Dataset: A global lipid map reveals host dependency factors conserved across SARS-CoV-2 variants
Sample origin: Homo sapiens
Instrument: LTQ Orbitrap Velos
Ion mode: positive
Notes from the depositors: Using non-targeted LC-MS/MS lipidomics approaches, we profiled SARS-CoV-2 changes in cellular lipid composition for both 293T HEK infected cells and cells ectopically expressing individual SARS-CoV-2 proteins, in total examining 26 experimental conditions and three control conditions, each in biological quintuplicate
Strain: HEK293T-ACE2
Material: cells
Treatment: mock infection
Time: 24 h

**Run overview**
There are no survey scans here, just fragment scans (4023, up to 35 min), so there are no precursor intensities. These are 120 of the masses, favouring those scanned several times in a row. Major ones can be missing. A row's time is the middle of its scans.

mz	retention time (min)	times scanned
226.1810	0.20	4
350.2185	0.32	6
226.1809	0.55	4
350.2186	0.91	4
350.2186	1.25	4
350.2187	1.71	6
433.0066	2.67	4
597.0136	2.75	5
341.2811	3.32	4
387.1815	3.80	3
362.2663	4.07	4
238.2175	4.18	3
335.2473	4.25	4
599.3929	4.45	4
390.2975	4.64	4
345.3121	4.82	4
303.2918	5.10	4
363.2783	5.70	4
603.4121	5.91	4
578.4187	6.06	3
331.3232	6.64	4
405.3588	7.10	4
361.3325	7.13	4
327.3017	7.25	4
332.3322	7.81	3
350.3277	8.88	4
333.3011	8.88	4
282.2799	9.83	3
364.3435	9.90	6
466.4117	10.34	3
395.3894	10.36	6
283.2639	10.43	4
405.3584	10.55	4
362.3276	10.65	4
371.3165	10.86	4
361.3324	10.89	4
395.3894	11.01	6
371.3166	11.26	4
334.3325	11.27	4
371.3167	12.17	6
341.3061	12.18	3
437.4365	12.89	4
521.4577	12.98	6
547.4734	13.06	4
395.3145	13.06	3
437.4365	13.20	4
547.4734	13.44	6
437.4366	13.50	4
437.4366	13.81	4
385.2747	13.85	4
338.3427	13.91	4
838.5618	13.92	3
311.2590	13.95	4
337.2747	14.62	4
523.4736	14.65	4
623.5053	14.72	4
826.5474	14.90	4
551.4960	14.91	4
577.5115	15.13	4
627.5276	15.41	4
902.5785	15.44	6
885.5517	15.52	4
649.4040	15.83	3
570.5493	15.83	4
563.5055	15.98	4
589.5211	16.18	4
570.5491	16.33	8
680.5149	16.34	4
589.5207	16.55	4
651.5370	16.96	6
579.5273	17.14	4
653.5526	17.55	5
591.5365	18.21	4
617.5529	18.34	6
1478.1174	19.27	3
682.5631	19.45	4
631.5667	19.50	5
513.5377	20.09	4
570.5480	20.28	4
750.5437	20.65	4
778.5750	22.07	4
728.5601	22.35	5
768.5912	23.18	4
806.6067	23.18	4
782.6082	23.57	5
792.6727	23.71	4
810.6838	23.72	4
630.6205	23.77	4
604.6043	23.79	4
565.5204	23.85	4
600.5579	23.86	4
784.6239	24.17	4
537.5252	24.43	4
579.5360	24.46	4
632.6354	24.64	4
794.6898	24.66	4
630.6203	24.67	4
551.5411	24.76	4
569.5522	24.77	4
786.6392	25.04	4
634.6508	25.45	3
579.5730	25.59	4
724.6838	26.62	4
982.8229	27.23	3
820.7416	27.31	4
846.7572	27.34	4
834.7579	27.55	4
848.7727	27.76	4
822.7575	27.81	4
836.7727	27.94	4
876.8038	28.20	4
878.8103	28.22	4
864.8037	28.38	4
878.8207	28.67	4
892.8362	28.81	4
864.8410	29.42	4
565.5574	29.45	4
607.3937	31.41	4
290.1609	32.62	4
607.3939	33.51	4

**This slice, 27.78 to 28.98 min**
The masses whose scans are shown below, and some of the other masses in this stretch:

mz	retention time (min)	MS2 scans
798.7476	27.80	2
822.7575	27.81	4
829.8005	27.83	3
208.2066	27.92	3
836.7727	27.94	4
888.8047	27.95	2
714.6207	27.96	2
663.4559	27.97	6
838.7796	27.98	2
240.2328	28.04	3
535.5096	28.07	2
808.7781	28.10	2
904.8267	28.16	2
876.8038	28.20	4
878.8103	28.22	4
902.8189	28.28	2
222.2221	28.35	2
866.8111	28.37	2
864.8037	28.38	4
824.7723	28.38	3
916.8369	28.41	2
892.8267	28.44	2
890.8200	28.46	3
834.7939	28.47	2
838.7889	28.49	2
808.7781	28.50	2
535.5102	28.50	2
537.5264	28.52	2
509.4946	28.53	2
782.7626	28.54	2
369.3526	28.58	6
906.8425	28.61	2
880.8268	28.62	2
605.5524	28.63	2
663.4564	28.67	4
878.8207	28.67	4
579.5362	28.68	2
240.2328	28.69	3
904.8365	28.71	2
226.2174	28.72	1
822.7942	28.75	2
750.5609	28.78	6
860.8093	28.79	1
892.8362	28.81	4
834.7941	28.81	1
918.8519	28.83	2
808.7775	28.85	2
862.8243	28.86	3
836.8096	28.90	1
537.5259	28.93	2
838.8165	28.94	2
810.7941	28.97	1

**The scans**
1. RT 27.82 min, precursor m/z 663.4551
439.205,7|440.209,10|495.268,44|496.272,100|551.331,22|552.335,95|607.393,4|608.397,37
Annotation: Likely Tris(2,4-di-tert-butylphenyl)phosphate, CC(C)(C)c1ccc(OP(=O)(Oc2ccc(C(C)(C)C)cc2C(C)(C)C)Oc2ccc(C(C)(C)C)cc2C(C)(C)C)c(C(C)(C)C)c1 (C42H63O4P, [M+H]+).

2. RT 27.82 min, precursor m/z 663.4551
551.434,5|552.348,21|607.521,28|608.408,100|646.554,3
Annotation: Best ion formula, uncertain: C42H64O4P+. This scan alone may not settle the call. Some main peaks are unassigned, so the spectrum may be mixed.

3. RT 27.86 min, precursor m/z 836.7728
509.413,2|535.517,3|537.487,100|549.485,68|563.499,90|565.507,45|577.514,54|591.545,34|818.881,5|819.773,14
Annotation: Ion formula C52H102NO6+; adduct and structure open.

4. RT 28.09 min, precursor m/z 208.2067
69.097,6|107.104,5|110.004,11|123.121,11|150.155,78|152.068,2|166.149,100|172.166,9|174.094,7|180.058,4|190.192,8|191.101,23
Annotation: Best ion formula, uncertain: C14H26N+. This scan alone may not settle the call. Some main peaks are unassigned, so the spectrum may be mixed.

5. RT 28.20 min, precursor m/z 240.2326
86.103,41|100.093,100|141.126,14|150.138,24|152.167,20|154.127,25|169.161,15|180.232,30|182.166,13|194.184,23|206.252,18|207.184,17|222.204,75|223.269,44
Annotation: Best ion formula, uncertain: C15H30NO+. Some main peaks are unassigned, so the spectrum may be mixed.

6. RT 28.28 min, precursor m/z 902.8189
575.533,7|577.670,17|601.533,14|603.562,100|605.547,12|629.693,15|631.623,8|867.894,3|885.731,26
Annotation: Ion formula C57H108NO6+; adduct and structure open. Class: Glycerolipids.
Peaks:
  577.670 = C41H85+

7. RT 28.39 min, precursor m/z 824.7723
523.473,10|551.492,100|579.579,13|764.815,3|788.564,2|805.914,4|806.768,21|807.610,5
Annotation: Ion formula C51H102NO6+; adduct and structure open.
Peaks:
  523.473 = C33H63O4+
  806.768 = C51H100NO5+ (loss of H2O)

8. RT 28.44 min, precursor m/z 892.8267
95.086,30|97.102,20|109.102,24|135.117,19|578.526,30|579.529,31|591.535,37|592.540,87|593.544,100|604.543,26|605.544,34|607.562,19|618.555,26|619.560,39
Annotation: Best ion formula, uncertain: C56H108NO6+. The selected precursor is its M+2 isotope peak.

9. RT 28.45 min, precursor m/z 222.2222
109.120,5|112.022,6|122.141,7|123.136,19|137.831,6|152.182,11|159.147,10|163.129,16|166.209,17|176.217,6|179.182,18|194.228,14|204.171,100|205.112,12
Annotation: Best ion formula, uncertain: C15H28N+. Some main peaks are unassigned, so the spectrum may be mixed.

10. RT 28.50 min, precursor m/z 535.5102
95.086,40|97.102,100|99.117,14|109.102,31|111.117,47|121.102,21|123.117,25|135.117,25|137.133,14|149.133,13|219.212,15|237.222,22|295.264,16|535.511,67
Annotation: Best ion formula, uncertain: C35H67O3+.
Peaks:
  95.086 = C7H11+
  97.102 = C7H13+
  99.117 = C7H15+
  109.102 = C8H13+
  111.117 = C8H15+
  121.102 = C9H13+
  123.117 = C9H15+
  135.117 = C10H15+
  137.133 = C10H17+
  149.133 = C11H17+
  219.212 = C16H27+
  237.222 = C16H29O+
  295.264 = C19H35O2+
  535.511 = precursor

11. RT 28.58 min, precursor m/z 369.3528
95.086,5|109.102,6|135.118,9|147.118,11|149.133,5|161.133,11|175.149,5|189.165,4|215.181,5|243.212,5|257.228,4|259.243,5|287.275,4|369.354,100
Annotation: Ion formula C27H45+; adduct and structure open.
Peaks:
  95.086 = C7H11+
  109.102 = C8H13+
  135.118 = C10H15+
  147.118 = C11H15+
  149.133 = C11H17+
  161.133 = C12H17+
  175.149 = C13H19+
  189.165 = C14H21+
  215.181 = C16H23+
  243.212 = C18H27+
  257.228 = C19H29+
  259.243 = C19H31+
  287.275 = C21H35+ (loss of C6H10)
  369.354 = precursor

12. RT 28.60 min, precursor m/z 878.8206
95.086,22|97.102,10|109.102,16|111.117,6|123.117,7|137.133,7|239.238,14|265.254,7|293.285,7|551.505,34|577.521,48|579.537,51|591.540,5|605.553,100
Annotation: Lipid: TG 52:1 (C55H104O6, [M+NH4]+).
Peaks:
  95.086 = C7H11+
  97.102 = C7H13+
  109.102 = C8H13+
  111.117 = C8H15+
  123.117 = C9H15+
  137.133 = C10H17+
  239.238 = C16H31O+
  265.254 = C18H33O+
  293.285 = C20H37O+
  551.505 = C35H67O4+
  577.521 = C37H69O4+
  579.537 = C37H71O4+
  591.540 = C38H71O4+
  605.553 = C39H73O4+

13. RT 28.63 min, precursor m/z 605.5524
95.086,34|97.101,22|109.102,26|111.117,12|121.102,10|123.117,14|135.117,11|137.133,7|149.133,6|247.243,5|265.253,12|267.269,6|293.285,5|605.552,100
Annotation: Ion formula C39H73O4+; adduct and structure open.
Peaks:
  95.086 = C7H11+
  97.101 = C7H13+
  109.102 = C8H13+
  111.117 = C8H15+
  121.102 = C9H13+
  123.117 = C9H15+
  135.117 = C10H15+
  137.133 = C10H17+
  149.133 = C11H17+
  247.243 = C18H31+
  265.253 = C18H33O+
  267.269 = C18H35O+
  293.285 = C20H37O+
  605.552 = precursor

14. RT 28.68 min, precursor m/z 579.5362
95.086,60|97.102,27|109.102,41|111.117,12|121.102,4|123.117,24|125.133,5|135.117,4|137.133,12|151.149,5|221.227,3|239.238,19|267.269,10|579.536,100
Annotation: Best ion formula, uncertain: C37H71O4+.
Peaks:
  95.086 = C7H11+
  97.102 = C7H13+
  109.102 = C8H13+
  111.117 = C8H15+
  121.102 = C9H13+
  123.117 = C9H15+
  125.133 = C9H17+
  135.117 = C10H15+
  137.133 = C10H17+
  151.149 = C11H19+
  221.227 = C16H29+
  239.238 = C16H31O+
  267.269 = C18H35O+
  579.536 = precursor

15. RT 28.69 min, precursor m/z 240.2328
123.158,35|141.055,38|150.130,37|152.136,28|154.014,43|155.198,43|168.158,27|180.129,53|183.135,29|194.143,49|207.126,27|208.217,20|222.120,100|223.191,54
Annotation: Best ion formula, uncertain: C15H30NO+. This scan alone may not settle the call. Some main peaks are unassigned, so the spectrum may be mixed.

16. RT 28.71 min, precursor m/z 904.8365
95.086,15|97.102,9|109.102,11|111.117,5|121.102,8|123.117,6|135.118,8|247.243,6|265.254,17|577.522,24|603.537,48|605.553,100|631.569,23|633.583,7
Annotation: Level 3: TG 54:2 | C57H106O6 | [M+NH4]+.
Peaks:
  95.086 = C7H11+
  97.102 = C7H13+
  109.102 = C8H13+
  111.117 = C8H15+
  121.102 = C9H13+
  123.117 = C9H15+
  135.118 = C10H15+
  247.243 = C18H31+
  265.254 = C18H33O+
  577.522 = C37H69O4+
  603.537 = C39H71O4+
  605.553 = C39H73O4+
  631.569 = C41H75O4+
  633.583 = C41H77O4+

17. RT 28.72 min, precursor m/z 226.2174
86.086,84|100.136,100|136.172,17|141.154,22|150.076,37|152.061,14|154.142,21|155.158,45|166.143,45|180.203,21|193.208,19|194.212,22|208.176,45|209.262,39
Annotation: Best ion formula, uncertain: C14H28NO+. This scan alone may not settle the call. Some main peaks are unassigned, so the spectrum may be mixed.

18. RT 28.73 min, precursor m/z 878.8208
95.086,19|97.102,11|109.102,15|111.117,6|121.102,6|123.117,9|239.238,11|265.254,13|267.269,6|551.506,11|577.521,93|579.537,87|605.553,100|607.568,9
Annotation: triacylglycerol; TG 52:1; C55H104O6; [M+NH4]+. Only the total of carbons and double bonds is known.
Peaks:
  95.086 = C7H11+
  97.102 = C7H13+
  109.102 = C8H13+
  111.117 = C8H15+
  121.102 = C9H13+
  123.117 = C9H15+
  239.238 = C16H31O+
  265.254 = C18H33O+
  267.269 = C18H35O+
  551.506 = C35H67O4+
  577.521 = C37H69O4+
  579.537 = C37H71O4+
  605.553 = C39H73O4+
  607.568 = C39H75O4+

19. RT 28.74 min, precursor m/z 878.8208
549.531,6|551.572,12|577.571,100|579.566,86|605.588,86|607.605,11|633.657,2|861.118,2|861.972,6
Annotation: Best ion formula, uncertain: C55H108NO6+. This scan alone may not settle the call.

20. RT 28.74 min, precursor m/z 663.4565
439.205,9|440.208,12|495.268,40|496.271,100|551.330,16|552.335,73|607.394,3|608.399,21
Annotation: Likely Tris(2,4-di-tert-butylphenyl)phosphate, CC(C)(C)c1ccc(OP(=O)(Oc2ccc(C(C)(C)C)cc2C(C)(C)C)Oc2ccc(C(C)(C)C)cc2C(C)(C)C)c(C(C)(C)C)c1 (C42H63O4P, [M+H]+).

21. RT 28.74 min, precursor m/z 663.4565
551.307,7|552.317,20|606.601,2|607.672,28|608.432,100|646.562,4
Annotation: Ion formula C42H64O4P+; adduct and structure open. This scan alone may not settle the call.

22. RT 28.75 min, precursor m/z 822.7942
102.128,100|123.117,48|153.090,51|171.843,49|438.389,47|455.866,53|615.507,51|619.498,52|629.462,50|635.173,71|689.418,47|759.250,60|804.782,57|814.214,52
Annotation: A weak lead: Cer 52:1;O4, C52H103NO5, [M+H]+.

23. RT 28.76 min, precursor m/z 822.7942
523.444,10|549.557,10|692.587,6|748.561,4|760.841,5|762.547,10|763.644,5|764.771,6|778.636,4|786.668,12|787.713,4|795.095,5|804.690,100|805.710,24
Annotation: Best ion formula, uncertain: C52H104NO5+.

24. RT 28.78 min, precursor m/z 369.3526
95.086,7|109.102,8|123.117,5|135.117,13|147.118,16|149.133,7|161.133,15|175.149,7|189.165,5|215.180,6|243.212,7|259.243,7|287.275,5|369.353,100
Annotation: Ion formula C27H45+; adduct and structure open.
Peaks:
  95.086 = C7H11+
  109.102 = C8H13+
  123.117 = C9H15+
  135.117 = C10H15+
  147.118 = C11H15+
  149.133 = C11H17+
  161.133 = C12H17+
  175.149 = C13H19+
  189.165 = C14H21+
  215.180 = C16H23+
  243.212 = C18H27+
  259.243 = C19H31+
  287.275 = C21H35+ (loss of C6H10)
  369.353 = precursor

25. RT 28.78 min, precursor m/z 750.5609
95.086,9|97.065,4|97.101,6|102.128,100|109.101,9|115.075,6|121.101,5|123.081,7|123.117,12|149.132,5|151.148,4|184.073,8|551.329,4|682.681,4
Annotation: Fragments with one fitting formula: 149.132 C11H17+, 123.117 C9H15+, 121.101 C9H13+, 109.101 C8H13+, 102.128 C6H16N+, 97.101 C7H13+, 95.086 C7H11+.

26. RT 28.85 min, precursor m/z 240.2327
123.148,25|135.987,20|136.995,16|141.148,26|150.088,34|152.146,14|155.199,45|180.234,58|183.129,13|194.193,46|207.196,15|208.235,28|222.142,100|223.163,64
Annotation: Best ion formula, uncertain: C15H30NO+. Some main peaks are unassigned, so the spectrum may be mixed.

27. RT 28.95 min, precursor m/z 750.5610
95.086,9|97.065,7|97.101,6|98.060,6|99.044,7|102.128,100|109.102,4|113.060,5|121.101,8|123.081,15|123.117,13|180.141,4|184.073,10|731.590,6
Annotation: Fragments with one fitting formula: 123.117 C9H15+, 121.101 C9H13+, 102.128 C6H16N+, 97.101 C7H13+, 95.086 C7H11+.

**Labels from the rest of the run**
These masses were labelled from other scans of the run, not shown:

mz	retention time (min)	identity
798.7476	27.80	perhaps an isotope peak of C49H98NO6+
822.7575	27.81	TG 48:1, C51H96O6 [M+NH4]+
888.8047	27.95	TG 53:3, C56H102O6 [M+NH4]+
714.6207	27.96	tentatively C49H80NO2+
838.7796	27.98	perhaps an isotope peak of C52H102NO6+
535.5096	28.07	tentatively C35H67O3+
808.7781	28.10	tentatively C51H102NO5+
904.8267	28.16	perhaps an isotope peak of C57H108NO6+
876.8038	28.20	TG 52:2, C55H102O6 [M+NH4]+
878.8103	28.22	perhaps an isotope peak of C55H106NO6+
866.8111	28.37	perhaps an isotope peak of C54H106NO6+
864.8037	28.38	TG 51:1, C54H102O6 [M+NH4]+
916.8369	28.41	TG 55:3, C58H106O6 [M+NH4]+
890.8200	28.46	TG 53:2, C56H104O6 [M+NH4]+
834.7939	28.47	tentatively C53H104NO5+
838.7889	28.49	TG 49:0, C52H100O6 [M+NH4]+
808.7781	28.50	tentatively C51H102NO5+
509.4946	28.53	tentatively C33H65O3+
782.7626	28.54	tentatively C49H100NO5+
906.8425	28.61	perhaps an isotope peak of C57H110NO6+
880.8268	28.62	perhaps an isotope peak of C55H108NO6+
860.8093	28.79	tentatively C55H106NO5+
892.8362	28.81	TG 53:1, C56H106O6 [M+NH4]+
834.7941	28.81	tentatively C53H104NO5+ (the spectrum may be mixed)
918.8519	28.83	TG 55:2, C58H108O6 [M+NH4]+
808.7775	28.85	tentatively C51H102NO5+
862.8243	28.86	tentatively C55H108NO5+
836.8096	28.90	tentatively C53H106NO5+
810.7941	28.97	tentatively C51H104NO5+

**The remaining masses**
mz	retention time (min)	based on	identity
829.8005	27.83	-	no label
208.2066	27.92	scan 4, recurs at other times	tentatively C14H26N+ (the spectrum may be mixed) (perhaps background, or a peak's tail)
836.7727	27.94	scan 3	probably C52H102NO6+
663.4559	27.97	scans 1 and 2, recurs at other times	likely Tris(2,4-di-tert-butylphenyl)phosphate, C42H63O4P [M+H]+, usually a lab contaminant (perhaps background, or a peak's tail)
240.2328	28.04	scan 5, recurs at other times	tentatively C15H30NO+ (the spectrum may be mixed) (perhaps background, or a peak's tail)
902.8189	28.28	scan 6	C57H108NO6+
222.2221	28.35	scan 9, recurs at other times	tentatively C15H28N+ (the spectrum may be mixed) (perhaps background, or a peak's tail)
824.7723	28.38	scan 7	C51H102NO6+
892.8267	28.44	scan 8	perhaps an isotope peak of C56H108NO6+
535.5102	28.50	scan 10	tentatively C35H67O3+
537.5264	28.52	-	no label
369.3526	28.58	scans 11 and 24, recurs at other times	C27H45+ (perhaps background, or a peak's tail)
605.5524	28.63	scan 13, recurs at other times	C39H73O4+ (perhaps background, or a peak's tail)
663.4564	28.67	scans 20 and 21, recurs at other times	likely Tris(2,4-di-tert-butylphenyl)phosphate, C42H63O4P [M+H]+, usually a lab contaminant (perhaps background, or a peak's tail)
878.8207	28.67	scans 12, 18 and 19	TG 52:1, C55H104O6 [M+NH4]+
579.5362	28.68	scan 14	tentatively C37H71O4+
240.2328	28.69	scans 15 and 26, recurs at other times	tentatively C15H30NO+ (the spectrum may be mixed) (perhaps background, or a peak's tail)
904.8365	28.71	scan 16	TG 54:2, C57H106O6 [M+NH4]+
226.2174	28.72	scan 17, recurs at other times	tentatively C14H28NO+ (the spectrum may be mixed) (perhaps background, or a peak's tail)
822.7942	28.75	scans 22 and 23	tentatively Cer 52:1;O4, C52H103NO5 [M+H]+
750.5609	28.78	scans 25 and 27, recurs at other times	no label (perhaps background, or a peak's tail)
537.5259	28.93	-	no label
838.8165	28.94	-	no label